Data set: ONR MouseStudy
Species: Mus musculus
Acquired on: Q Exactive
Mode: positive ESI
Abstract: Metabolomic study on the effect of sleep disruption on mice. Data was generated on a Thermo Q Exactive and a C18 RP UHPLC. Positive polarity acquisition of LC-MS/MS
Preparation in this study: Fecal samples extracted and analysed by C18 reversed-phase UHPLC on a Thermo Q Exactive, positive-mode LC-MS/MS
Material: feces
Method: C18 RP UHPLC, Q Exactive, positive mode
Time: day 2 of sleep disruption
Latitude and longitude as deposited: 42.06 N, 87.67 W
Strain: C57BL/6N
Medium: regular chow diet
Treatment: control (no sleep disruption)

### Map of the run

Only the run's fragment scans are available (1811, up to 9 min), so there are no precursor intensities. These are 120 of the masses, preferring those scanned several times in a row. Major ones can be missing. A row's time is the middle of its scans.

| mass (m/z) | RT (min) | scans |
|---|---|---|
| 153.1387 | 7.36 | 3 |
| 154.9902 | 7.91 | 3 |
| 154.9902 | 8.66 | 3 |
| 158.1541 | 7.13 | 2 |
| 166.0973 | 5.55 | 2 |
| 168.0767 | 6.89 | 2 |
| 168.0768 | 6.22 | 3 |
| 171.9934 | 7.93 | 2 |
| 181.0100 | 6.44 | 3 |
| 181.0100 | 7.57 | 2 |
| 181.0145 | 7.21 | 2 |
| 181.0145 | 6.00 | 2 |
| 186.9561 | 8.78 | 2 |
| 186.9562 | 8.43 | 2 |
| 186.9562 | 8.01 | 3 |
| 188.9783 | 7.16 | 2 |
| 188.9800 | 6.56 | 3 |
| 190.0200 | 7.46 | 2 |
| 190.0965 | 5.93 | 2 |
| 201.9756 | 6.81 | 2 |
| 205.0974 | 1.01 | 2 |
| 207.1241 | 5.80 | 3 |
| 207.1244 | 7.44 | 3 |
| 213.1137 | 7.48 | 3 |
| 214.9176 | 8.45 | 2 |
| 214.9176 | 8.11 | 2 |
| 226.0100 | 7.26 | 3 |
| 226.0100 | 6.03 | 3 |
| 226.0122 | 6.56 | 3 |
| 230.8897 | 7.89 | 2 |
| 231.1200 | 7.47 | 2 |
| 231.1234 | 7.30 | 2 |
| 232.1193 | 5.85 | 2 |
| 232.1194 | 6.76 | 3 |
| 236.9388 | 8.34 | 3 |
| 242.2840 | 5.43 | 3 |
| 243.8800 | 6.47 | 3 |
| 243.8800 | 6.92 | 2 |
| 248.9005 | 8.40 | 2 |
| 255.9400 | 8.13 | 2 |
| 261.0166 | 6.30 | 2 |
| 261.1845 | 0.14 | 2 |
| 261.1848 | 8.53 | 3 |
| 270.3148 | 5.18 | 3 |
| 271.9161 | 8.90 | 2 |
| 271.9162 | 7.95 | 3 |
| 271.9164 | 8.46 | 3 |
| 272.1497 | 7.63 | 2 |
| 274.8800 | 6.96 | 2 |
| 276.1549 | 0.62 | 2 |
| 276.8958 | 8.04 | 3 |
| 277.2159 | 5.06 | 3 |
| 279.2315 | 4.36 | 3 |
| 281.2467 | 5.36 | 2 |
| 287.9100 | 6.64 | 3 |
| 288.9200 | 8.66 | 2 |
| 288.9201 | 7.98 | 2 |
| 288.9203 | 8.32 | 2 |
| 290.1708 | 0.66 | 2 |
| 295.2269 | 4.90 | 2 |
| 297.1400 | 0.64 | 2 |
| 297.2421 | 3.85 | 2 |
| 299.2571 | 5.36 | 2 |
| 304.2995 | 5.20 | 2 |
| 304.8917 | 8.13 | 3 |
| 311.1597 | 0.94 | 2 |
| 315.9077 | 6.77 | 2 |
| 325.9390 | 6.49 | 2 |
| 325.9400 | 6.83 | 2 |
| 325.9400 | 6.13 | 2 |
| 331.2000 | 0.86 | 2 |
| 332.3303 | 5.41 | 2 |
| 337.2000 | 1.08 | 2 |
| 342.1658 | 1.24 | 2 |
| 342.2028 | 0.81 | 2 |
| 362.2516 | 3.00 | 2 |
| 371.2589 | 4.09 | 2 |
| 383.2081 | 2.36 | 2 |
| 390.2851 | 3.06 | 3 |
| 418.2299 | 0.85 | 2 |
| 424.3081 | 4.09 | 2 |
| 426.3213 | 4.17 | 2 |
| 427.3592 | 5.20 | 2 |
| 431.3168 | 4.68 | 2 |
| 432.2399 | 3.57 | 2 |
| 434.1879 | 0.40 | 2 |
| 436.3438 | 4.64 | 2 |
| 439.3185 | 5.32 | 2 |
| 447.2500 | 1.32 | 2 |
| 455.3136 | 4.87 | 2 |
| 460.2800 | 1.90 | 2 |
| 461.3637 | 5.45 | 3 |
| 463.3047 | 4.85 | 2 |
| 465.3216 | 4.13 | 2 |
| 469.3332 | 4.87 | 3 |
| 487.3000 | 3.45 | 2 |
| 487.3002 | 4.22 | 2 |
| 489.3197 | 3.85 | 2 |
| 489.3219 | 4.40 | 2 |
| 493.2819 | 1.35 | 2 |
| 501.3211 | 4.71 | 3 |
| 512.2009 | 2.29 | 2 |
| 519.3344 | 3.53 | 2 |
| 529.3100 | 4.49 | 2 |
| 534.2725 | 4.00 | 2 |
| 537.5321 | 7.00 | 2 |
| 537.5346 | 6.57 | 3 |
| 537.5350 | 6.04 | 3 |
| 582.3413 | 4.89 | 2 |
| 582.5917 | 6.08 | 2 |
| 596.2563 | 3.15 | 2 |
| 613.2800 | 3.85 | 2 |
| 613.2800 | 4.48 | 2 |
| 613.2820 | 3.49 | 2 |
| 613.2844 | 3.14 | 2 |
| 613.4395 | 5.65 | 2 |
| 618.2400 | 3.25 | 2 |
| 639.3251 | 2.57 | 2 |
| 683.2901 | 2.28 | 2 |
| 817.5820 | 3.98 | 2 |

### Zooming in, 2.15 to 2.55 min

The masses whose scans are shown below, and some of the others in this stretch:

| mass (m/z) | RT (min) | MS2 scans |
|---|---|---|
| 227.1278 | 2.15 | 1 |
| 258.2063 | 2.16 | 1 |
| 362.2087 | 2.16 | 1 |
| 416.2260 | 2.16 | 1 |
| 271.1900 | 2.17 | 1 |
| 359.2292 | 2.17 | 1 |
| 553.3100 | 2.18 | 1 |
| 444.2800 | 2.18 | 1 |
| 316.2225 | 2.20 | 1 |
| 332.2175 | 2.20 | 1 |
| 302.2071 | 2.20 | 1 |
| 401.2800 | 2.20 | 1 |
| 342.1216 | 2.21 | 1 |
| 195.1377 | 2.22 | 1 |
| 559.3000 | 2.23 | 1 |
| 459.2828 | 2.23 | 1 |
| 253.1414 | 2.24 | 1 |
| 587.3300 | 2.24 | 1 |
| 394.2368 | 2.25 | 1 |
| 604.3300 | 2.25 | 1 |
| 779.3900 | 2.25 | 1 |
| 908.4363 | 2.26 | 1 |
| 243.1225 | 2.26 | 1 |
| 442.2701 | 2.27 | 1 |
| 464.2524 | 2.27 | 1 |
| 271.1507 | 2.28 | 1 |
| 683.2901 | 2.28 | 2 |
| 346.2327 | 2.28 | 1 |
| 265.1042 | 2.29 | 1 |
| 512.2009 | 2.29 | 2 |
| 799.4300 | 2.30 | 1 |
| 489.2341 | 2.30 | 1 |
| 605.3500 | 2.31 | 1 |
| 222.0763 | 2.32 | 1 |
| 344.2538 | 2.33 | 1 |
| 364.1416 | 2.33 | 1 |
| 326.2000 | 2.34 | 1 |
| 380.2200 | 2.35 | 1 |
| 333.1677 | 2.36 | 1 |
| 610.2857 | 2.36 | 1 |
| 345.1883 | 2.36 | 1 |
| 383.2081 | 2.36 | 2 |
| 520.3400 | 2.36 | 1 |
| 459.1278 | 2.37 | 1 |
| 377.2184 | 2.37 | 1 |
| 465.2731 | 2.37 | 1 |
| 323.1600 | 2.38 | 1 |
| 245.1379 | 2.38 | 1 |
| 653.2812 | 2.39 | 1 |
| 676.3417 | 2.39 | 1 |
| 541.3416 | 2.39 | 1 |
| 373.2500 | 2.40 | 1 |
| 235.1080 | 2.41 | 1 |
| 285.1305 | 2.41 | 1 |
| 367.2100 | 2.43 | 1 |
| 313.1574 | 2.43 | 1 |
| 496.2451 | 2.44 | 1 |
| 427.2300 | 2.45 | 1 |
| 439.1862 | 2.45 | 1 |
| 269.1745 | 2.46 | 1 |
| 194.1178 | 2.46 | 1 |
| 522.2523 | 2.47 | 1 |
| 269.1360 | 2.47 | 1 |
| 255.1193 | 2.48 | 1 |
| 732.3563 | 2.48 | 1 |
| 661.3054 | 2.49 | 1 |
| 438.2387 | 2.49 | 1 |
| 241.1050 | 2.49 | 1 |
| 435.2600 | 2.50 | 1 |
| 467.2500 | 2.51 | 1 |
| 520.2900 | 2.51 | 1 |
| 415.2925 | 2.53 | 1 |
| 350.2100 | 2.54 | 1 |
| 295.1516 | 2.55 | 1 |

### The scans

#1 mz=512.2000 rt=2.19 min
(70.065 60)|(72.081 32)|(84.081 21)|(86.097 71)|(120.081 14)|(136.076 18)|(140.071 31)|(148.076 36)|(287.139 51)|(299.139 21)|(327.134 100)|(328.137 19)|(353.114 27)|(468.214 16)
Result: Tentative composition C26H30N3O8+. A better scan would help confirm this.
Peaks:
  468.214 C25H30N3O6+
  353.114 C19H17N2O5+
  327.134 C18H19N2O4+
  299.139 C17H19N2O3+
  287.139 C16H19N2O3+
  148.076 C9H10NO+
  140.071 C7H10NO2+
  136.076 C8H10NO+
  120.081 C8H10N+
  86.097 C5H12N+
  84.081 C5H10N+
  72.081 C4H10N+
  70.065 C4H8N+

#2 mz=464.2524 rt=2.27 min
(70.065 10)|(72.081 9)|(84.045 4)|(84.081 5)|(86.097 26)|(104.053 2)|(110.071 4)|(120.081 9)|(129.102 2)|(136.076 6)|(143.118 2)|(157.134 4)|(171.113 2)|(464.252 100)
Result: Fragments with one fitting formula: 120.081 C8H10N+, 86.097 C5H12N+, 84.081 C5H10N+, 84.045 C4H6NO+, 72.081 C4H10N+, 70.065 C4H8N+.

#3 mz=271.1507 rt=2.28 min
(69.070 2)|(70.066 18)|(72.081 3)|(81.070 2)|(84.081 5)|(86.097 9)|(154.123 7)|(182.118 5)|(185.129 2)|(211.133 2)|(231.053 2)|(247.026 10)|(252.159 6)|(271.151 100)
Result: Fragments with one fitting formula: 81.070 C6H9+, 72.081 C4H10N+, 70.066 C4H8N+, 69.070 C5H9+.

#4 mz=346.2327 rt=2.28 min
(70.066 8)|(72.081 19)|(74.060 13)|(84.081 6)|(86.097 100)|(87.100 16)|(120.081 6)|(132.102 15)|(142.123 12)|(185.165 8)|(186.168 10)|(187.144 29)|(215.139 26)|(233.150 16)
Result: [M+H]+ of C16H31N3O5; a weak lead is Thr-Leu-Ile, CCC(C)C(NC(=O)C(CC(C)C)NC(=O)C(N)C(C)O)C(=O)O or something close to it.
Peaks:
  233.150 C10H21N2O4+
  215.139 C10H19N2O3+
  187.144 C9H19N2O2+
  185.165 C10H21N2O+
  142.123 C8H16NO+
  132.102 C6H14NO2+
  120.081 C8H10N+
  86.097 C5H12N+
  84.081 C5H10N+
  74.060 C3H8NO+
  72.081 C4H10N+
  70.066 C4H8N+

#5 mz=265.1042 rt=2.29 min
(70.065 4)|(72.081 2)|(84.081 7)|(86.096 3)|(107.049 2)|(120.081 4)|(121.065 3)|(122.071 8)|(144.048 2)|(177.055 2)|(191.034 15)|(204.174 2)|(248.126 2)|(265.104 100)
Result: Fragments with one fitting formula: 120.081 C8H10N+, 86.096 C5H12N+, 84.081 C5H10N+, 72.081 C4H10N+, 70.065 C4H8N+.

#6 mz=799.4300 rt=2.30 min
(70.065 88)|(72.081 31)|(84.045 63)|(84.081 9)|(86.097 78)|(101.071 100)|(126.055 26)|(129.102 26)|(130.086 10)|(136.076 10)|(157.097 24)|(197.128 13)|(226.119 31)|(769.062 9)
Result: Ion C34H59N10O12+, likely [M+H]+ of C34H58N10O12; structure open.
Peaks:
  226.119 C10H16N3O3+
  197.128 C10H17N2O2+
  157.097 C7H13N2O2+
  136.076 C8H10NO+
  130.086 C6H12NO2+
  129.102 C6H13N2O+
  126.055 C6H8NO2+
  101.071 C4H9N2O+
  86.097 C5H12N+
  84.081 C5H10N+
  84.045 C4H6NO+
  72.081 C4H10N+
  70.065 C4H8N+

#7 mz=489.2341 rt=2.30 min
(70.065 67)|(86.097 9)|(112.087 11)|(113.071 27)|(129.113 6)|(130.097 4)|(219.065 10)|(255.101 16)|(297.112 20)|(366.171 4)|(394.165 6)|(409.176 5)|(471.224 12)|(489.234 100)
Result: Ion C24H33N4O7+, likely [M+H]+ of C24H32N4O7; structure open. A better scan would help confirm this.
Peaks:
  489.234 precursor
  471.224 C24H31N4O6+
  409.176 C23H25N2O5+
  394.165 C23H24NO5+
  366.171 C22H24NO4+
  297.112 C18H17O4+
  255.101 C16H15O3+
  130.097 C5H12N3O+
  129.113 C5H13N4+
  113.071 C5H9N2O+
  112.087 C5H10N3+
  86.097 C5H12N+
  70.065 C4H8N+

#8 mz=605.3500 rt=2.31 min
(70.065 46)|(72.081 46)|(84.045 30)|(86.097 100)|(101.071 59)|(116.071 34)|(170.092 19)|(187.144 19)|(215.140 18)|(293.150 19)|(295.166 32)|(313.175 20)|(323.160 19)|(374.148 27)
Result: Tentative composition C26H49N6O10+. This ion alone may not settle the call.
Peaks:
  374.148 C16H24NO9+
  215.140 C10H19N2O3+
  187.144 C9H19N2O2+
  170.092 C7H12N3O2+
  116.071 C5H10NO2+
  101.071 C4H9N2O+
  86.097 C5H12N+
  84.045 C4H6NO+
  72.081 C4H10N+
  70.065 C4H8N+

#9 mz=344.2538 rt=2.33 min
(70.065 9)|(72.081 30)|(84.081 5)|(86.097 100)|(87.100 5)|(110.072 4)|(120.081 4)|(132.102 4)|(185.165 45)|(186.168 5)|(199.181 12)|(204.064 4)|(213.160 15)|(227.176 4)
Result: Ion C17H34N3O4+, likely [M+H]+ of C17H33N3O4; structure open. Class: Polypeptides.
Chance of each structure for C17H33N3O4 [M+H]+:
  Val-Ile-Ile, CCC(C)C(NC(=O)C(NC(=O)C(N)C(C)C)C(C)CC)C(=O)O: 0.06
  Val-Ile-Leu, CCC(C)C(NC(=O)C(N)C(C)C)C(=O)NC(CC(C)C)C(=O)O: 0.04
  Val-Leu-Ile, CCC(C)C(NC(=O)C(CC(C)C)NC(=O)C(N)C(C)C)C(=O)O: 0.03
  something else: 0.87
Peaks:
  227.176 C12H23N2O2+
  213.160 C11H21N2O2+
  199.181 C11H23N2O+
  185.165 C10H21N2O+
  120.081 C8H10N+
  110.072 C5H8N3+
  86.097 C5H12N+
  84.081 C5H10N+
  72.081 C4H10N+
  70.065 C4H8N+

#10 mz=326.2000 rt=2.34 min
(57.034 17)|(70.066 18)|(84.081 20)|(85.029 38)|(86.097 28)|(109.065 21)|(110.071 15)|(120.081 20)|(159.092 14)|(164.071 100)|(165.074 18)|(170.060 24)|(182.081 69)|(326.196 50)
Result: Fragments with one fitting formula: 120.081 C8H10N+, 86.097 C5H12N+, 85.029 C4H5O2+, 84.081 C5H10N+, 70.066 C4H8N+, 57.034 C3H5O+.

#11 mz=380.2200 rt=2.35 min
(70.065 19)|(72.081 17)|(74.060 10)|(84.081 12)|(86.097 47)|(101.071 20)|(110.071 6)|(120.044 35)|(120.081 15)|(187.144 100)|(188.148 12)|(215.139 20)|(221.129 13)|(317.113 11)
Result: [M+H]+ of C19H29N3O5; a weak lead is Thr-Ile-Phe, CCC(C)C(NC(=O)C(N)C(C)O)C(=O)NC(Cc1ccccc1)C(=O)O or something close to it. Class: Polypeptides.
Chance of each structure for C19H29N3O5 [M+H]+:
  Thr-Ile-Phe, CCC(C)C(NC(=O)C(N)C(C)O)C(=O)NC(Cc1ccccc1)C(=O)O: 0.44
  Thr-Leu-Phe, CC(C)CC(NC(=O)C(N)C(C)O)C(=O)NC(Cc1ccccc1)C(=O)O: 0.07
  something else: 0.49
Peaks:
  221.129 C12H17N2O2+
  215.139 C10H19N2O3+
  187.144 C9H19N2O2+
  120.081 C8H10N+
  120.044 C7H6NO+
  110.071 C5H8N3+
  101.071 C4H9N2O+
  86.097 C5H12N+
  84.081 C5H10N+
  74.060 C3H8NO+
  72.081 C4H10N+
  70.065 C4H8N+

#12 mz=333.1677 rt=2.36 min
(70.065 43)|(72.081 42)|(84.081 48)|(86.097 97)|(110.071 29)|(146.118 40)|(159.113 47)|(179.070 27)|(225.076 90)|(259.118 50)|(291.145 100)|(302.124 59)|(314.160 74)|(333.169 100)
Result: Losses from the precursor: CH5N to 302.124. Fragments with one fitting formula: 86.097 C5H12N+, 84.081 C5H10N+, 72.081 C4H10N+, 70.065 C4H8N+.

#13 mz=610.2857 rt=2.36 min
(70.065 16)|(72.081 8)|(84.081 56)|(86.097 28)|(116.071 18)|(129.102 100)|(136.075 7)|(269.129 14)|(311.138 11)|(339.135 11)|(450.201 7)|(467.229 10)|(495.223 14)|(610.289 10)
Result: Ion C31H40N5O8+, likely [M+H]+ of C31H39N5O8; structure open. Class: Carboxylic acids and derivatives. A better scan would help confirm this.
Peaks:
  610.289 precursor
  495.223 C26H31N4O6+
  467.229 C25H31N4O5+
  339.135 C19H19N2O4+
  311.138 C18H19N2O3+
  269.129 C16H17N2O2+
  136.075 C8H10NO+
  129.102 C6H13N2O+
  116.071 C5H10NO2+
  86.097 C5H12N+
  84.081 C5H10N+
  72.081 C4H10N+
  70.065 C4H8N+

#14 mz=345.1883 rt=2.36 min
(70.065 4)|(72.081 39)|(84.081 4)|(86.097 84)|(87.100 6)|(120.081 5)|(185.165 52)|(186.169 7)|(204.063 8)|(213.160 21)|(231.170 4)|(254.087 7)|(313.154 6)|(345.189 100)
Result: Fragments with one fitting formula: 120.081 C8H10N+, 86.097 C5H12N+, 72.081 C4H10N+, 70.065 C4H8N+.

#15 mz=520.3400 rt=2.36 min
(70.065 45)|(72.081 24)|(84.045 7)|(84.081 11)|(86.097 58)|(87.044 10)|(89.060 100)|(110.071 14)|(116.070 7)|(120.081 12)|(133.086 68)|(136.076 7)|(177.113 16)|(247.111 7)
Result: Fragments with one fitting formula: 120.081 C8H10N+, 116.070 C5H10NO2+, 89.060 C4H9O2+, 87.044 C4H7O2+, 86.097 C5H12N+, 84.081 C5H10N+, 84.045 C4H6NO+, 72.081 C4H10N+, 70.065 C4H8N+.

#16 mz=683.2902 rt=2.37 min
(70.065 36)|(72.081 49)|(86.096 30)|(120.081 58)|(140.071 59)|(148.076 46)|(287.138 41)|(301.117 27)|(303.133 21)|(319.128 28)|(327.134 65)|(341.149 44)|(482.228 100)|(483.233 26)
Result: Fragments with one fitting formula: 120.081 C8H10N+, 86.096 C5H12N+, 72.081 C4H10N+, 70.065 C4H8N+.

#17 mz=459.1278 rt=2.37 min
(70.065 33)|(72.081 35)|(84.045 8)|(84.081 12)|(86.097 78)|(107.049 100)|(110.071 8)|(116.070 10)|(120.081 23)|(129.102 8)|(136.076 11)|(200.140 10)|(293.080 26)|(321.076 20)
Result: Fragments with one fitting formula: 120.081 C8H10N+, 116.070 C5H10NO2+, 86.097 C5H12N+, 84.081 C5H10N+, 84.045 C4H6NO+, 72.081 C4H10N+, 70.065 C4H8N+. Tentative formulas, best first: C17H24N4O9P+ 0.17.

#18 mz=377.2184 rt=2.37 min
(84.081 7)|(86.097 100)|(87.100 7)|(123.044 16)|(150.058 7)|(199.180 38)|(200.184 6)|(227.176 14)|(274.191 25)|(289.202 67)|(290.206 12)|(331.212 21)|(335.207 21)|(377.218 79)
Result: Losses from the precursor: C2H2O to 335.207, CH2O2 to 331.212. Tentative formulas, best first: C19H29N4O4+ 0.54; C17H34N2O5P+ 0.14. If right, neutral C19H28N4O4, [M+H]+. Assuming C19H29N4O4+: fragments: 335.207 C17H27N4O3+, 331.212 C18H27N4O2+, 289.202 C16H25N4O+, 274.191 C16H24N3O+, 227.176 C12H23N2O2+, 199.180 C11H23N2O+, 123.044 C7H7O2+, 86.097 C5H12N+, 84.081 C5H10N+.

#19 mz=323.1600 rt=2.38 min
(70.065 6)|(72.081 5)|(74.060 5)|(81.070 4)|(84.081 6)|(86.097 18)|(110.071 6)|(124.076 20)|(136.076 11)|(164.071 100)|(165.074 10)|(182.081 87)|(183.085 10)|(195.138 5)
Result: Tentative composition C16H23N2O5+.
Peaks:
  195.138 C12H19O2+
  182.081 C9H12NO3+
  164.071 C9H10NO2+
  136.076 C8H10NO+
  124.076 C7H10NO+
  86.097 C5H12N+
  84.081 C5H10N+
  81.070 C6H9+
  74.060 C3H8NO+
  72.081 C4H10N+
  70.065 C4H8N+

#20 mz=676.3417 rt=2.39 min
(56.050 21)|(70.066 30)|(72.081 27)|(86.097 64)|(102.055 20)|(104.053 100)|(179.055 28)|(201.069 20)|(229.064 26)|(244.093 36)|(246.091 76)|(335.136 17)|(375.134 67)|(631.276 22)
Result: Fragments with one fitting formula: 102.055 C4H8NO2+, 86.097 C5H12N+, 72.081 C4H10N+, 70.066 C4H8N+, 56.050 C3H6N+.

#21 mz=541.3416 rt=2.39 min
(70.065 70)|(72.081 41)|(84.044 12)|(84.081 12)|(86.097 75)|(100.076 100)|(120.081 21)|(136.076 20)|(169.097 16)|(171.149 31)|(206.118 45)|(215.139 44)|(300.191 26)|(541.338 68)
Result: Ion C30H45N4O5+, likely [M+H]+ of C30H44N4O5; structure open. Class: Phenols. A better scan would help confirm this.
Chance of each structure for C30H44N4O5 [M+H]+:
  CC(=O)NCCCNCCCCN(CCCNC(=O)CCc1ccc(O)cc1)C(=O)CCc1ccc(O)cc1 (in silico): 0.14
  something else: 0.86
Peaks:
  541.338 precursor
  300.191 C14H26N3O4+
  215.139 C10H19N2O3+
  206.118 C12H16NO2+
  171.149 C9H19N2O+
  169.097 C8H13N2O2+
  136.076 C8H10NO+
  120.081 C8H10N+
  100.076 C5H10NO+
  86.097 C5H12N+
  84.081 C5H10N+
  84.044 C4H6NO+
  72.081 C4H10N+
  70.065 C4H8N+

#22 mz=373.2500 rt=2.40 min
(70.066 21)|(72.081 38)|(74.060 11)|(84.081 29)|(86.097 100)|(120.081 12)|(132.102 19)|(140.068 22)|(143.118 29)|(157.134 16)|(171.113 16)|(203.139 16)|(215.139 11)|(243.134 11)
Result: Fragments with one fitting formula: 120.081 C8H10N+, 86.097 C5H12N+, 84.081 C5H10N+, 74.060 C3H8NO+, 72.081 C4H10N+, 70.066 C4H8N+. Tentative formulas, best first: C22H33N2O3+ 0.12.

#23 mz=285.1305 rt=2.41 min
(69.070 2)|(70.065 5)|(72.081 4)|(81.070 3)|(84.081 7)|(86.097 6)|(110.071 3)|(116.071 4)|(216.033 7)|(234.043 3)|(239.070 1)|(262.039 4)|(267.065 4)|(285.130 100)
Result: Fragments with one fitting formula: 116.071 C5H10NO2+, 86.097 C5H12N+, 84.081 C5H10N+, 81.070 C6H9+, 72.081 C4H10N+, 70.065 C4H8N+, 69.070 C5H9+.

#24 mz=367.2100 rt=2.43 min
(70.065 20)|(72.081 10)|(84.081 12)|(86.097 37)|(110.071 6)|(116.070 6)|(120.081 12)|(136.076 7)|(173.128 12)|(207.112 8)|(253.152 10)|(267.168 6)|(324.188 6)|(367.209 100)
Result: Fragments with one fitting formula: 120.081 C8H10N+, 116.070 C5H10NO2+, 86.097 C5H12N+, 84.081 C5H10N+, 72.081 C4H10N+, 70.065 C4H8N+.

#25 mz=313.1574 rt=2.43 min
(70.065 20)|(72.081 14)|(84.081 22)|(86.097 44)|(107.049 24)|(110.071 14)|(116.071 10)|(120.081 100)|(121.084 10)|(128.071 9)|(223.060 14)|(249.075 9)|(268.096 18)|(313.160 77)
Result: Fragments with one fitting formula: 120.081 C8H10N+, 116.071 C5H10NO2+, 86.097 C5H12N+, 84.081 C5H10N+, 72.081 C4H10N+, 70.065 C4H8N+.

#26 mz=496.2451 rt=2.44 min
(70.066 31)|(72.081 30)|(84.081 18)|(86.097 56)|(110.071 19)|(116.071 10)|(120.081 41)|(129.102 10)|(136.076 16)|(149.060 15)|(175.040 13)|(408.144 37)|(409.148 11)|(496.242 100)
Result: Tentative composition C27H34N3O6+.
Chance of each structure for C27H33N3O6 [M+H]+:
  COc1c2ccc(c1OC)Oc1cc(ccc1O)C=CC(=O)NCCCNCCCCNC(=O)C=C2: 0.09
  COc1cc2cc(OC)c1C=CC(=O)NCCCCNCCCNC(=O)C=Cc1ccc(O)c(c1)O2: 0.05
  COc1cc2ccc1Oc1cc(cc(OC)c1O)C=CC(=O)NCCCCNCCCNC(=O)C=C2 (in silico): 0.04
  something else: 0.82
Peaks:
  496.242 precursor
  408.144 C23H22NO6+
  175.040 C10H7O3+
  149.060 C9H9O2+
  136.076 C8H10NO+
  129.102 C6H13N2O+
  120.081 C8H10N+
  116.071 C5H10NO2+
  110.071 C5H8N3+
  86.097 C5H12N+
  84.081 C5H10N+
  72.081 C4H10N+
  70.066 C4H8N+

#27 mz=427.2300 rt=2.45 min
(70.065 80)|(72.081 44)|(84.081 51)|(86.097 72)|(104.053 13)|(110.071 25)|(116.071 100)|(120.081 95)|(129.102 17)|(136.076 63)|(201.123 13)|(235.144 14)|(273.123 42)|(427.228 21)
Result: Fragments with one fitting formula: 120.081 C8H10N+, 116.071 C5H10NO2+, 86.097 C5H12N+, 84.081 C5H10N+, 72.081 C4H10N+, 70.065 C4H8N+.

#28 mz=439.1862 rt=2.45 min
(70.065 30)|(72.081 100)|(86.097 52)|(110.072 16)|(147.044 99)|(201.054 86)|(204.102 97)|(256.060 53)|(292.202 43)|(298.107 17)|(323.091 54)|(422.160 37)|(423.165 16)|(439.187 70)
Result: Ion C24H27N2O6+, likely [M+H]+ of C24H26N2O6; structure open. A better scan would help confirm this.
Peaks:
  439.187 precursor
  422.160 C24H24NO6+
  323.091 C19H15O5+
  298.107 C17H16NO4+
  256.060 C14H10NO4+
  204.102 C12H14NO2+
  201.054 C12H9O3+
  147.044 C9H7O2+
  86.097 C5H12N+
  72.081 C4H10N+
  70.065 C4H8N+

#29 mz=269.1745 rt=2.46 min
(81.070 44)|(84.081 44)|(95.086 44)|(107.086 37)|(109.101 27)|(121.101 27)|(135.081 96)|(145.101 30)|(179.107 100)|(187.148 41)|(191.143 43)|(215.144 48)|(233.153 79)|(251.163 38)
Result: Losses from the precursor: H2O to 251.163, 2 H2O to 233.153, 3 H2O to 215.144. Fragments with one fitting formula: 109.101 C8H13+, 107.086 C8H11+, 95.086 C7H11+, 84.081 C5H10N+, 81.070 C6H9+.

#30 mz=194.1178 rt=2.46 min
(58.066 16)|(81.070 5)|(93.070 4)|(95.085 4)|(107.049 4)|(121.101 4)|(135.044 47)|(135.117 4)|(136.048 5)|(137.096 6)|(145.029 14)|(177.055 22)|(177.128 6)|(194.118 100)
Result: Tentative composition C11H16NO2+.
Chance of each structure for C11H16NO2 [M]+:
  (4-carboxyphenyl)methyl-trimethylazanium, C[N+](C)(C)Cc1ccc(C(=O)O)cc1: 0.16
  something else: 0.84
Peaks:
  194.118 precursor
  137.096 C9H13O+
  135.117 C10H15+
  135.044 C8H7O2+
  107.049 C7H7O+
  95.085 C7H11+
  93.070 C7H9+
  81.070 C6H9+
  58.066 C3H8N+

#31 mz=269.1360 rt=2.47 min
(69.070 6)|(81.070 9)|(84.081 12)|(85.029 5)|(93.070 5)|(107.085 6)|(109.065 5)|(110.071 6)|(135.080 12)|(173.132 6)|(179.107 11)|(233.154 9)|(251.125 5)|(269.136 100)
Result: Losses from the precursor: H2O to 251.125. Fragments with one fitting formula: 107.085 C8H11+, 93.070 C7H9+, 85.029 C4H5O2+, 84.081 C5H10N+, 81.070 C6H9+, 69.070 C5H9+.

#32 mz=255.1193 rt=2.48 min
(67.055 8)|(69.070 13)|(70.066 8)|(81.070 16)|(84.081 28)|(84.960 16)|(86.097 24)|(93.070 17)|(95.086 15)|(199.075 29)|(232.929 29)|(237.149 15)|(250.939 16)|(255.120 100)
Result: Fragments with one fitting formula: 95.086 C7H11+, 93.070 C7H9+, 81.070 C6H9+, 69.070 C5H9+, 67.055 C5H7+.

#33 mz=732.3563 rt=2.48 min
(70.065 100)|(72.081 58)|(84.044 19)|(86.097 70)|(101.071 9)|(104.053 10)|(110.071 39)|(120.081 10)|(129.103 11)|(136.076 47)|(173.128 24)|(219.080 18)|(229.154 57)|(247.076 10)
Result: Fragments with one fitting formula: 120.081 C8H10N+, 101.071 C4H9N2O+, 86.097 C5H12N+, 84.044 C4H6NO+, 72.081 C4H10N+, 70.065 C4H8N+.

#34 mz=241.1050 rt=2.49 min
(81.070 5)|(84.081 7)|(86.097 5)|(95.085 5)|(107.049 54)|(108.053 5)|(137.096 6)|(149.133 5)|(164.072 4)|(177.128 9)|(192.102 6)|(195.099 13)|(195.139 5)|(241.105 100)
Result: Losses from the precursor: CH2O2 to 195.099. Fragments with one fitting formula: 95.085 C7H11+, 86.097 C5H12N+, 84.081 C5H10N+, 81.070 C6H9+.

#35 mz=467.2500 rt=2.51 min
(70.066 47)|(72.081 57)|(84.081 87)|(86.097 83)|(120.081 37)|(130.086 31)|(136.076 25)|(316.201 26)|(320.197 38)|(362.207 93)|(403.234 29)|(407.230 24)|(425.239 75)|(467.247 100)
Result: Losses from the precursor: C2H2O to 425.239, C2H4O2 to 407.230, CH2O2 + H2O to 403.234. Fragments with one fitting formula: 120.081 C8H10N+, 86.097 C5H12N+, 84.081 C5H10N+, 72.081 C4H10N+, 70.066 C4H8N+. Tentative formulas, best first: C22H35N4O7+ 0.36.

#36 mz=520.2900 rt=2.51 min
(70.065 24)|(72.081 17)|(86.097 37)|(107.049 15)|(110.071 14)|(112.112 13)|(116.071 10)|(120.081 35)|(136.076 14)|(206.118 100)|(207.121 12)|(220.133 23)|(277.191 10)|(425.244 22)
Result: Fragments with one fitting formula: 120.081 C8H10N+, 116.071 C5H10NO2+, 112.112 C7H14N+, 86.097 C5H12N+, 72.081 C4H10N+, 70.065 C4H8N+.

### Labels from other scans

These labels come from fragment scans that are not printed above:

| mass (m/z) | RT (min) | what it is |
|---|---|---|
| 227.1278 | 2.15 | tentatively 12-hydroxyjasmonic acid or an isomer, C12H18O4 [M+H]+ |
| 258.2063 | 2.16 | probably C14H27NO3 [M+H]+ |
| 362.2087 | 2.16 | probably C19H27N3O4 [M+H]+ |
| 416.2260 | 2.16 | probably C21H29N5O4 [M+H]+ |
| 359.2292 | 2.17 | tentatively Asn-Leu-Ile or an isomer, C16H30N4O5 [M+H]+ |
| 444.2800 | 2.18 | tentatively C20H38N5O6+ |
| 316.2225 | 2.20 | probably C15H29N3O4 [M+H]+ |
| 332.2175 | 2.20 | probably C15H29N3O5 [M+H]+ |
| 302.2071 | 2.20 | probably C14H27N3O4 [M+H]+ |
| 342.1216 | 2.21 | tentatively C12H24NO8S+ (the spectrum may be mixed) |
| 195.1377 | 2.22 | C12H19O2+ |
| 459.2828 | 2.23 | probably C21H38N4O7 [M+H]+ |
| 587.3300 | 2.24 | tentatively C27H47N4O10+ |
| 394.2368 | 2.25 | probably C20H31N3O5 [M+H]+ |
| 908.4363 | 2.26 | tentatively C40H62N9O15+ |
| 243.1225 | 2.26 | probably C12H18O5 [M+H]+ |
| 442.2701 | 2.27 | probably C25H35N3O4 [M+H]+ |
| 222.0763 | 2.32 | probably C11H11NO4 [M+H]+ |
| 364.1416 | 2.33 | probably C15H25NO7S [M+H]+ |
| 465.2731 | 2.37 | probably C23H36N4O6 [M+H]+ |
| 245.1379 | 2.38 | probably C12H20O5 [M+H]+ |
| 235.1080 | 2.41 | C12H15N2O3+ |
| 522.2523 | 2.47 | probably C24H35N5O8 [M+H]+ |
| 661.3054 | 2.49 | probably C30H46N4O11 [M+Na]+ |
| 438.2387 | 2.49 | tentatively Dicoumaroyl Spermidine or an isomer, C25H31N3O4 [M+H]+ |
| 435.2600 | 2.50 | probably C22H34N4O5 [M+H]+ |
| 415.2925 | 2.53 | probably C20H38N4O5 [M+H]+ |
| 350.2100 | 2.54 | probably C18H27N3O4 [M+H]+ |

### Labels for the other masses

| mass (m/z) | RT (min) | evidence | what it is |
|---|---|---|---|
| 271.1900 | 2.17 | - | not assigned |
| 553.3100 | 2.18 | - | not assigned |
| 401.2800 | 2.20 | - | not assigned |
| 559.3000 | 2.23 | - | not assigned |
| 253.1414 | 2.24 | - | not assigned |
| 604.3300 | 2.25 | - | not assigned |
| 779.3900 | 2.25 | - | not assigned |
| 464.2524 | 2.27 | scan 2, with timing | probably [M+Na]+ of the molecule that gives 442.2701 (C25H35N3O4) |
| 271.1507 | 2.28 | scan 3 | not assigned |
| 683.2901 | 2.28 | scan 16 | not assigned |
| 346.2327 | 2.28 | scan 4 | tentatively Thr-Leu-Ile or an isomer, C16H31N3O5 [M+H]+ |
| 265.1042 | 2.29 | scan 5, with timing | probably [M+Na]+ of the molecule that gives 243.1225 (C12H18O5) |
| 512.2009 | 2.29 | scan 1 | tentatively C26H30N3O8+ |
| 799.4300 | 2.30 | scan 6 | probably C34H58N10O12 [M+H]+ |
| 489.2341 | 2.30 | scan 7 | probably C24H32N4O7 [M+H]+ |
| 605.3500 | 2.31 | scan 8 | tentatively C26H49N6O10+ |
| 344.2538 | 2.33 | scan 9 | probably C17H33N3O4 [M+H]+ |
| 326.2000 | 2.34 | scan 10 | not assigned |
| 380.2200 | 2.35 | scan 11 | tentatively Thr-Ile-Phe or an isomer, C19H29N3O5 [M+H]+ |
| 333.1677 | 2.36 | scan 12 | not assigned |
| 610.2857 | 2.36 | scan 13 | probably C31H39N5O8 [M+H]+ |
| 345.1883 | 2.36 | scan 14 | not assigned |
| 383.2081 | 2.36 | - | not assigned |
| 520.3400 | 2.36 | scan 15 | not assigned |
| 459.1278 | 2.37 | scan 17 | not assigned |
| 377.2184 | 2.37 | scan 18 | not assigned |
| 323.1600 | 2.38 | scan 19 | tentatively C16H23N2O5+ |
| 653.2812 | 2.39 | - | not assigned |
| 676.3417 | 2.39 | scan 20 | not assigned |
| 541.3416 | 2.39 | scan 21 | probably C30H44N4O5 [M+H]+ |
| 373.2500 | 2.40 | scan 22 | not assigned |
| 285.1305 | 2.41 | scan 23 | not assigned |
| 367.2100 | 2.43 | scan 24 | not assigned |
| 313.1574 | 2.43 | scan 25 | not assigned |
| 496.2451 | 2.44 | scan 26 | tentatively C27H34N3O6+ |
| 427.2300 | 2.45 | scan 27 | not assigned |
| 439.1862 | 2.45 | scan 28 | probably C24H26N2O6 [M+H]+ |
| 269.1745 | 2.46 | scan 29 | not assigned |
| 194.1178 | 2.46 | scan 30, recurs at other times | tentatively C11H16NO2+ (perhaps background, or a peak's tail) |
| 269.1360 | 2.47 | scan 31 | not assigned |
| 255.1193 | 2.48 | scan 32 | not assigned |
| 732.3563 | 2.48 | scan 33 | not assigned |
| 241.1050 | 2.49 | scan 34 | not assigned |
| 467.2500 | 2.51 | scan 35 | not assigned |
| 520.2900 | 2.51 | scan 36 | not assigned |
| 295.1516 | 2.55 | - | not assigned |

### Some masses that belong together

- At 2.26 min, 2 masses probably come from one molecule, C12H18O5: 243.1225 [M+H]+ and 265.1042 [M+Na]+.
- At 2.27 min, 2 masses probably come from one molecule, C25H35N3O4: 442.2701 [M+H]+ and 464.2524 [M+Na]+.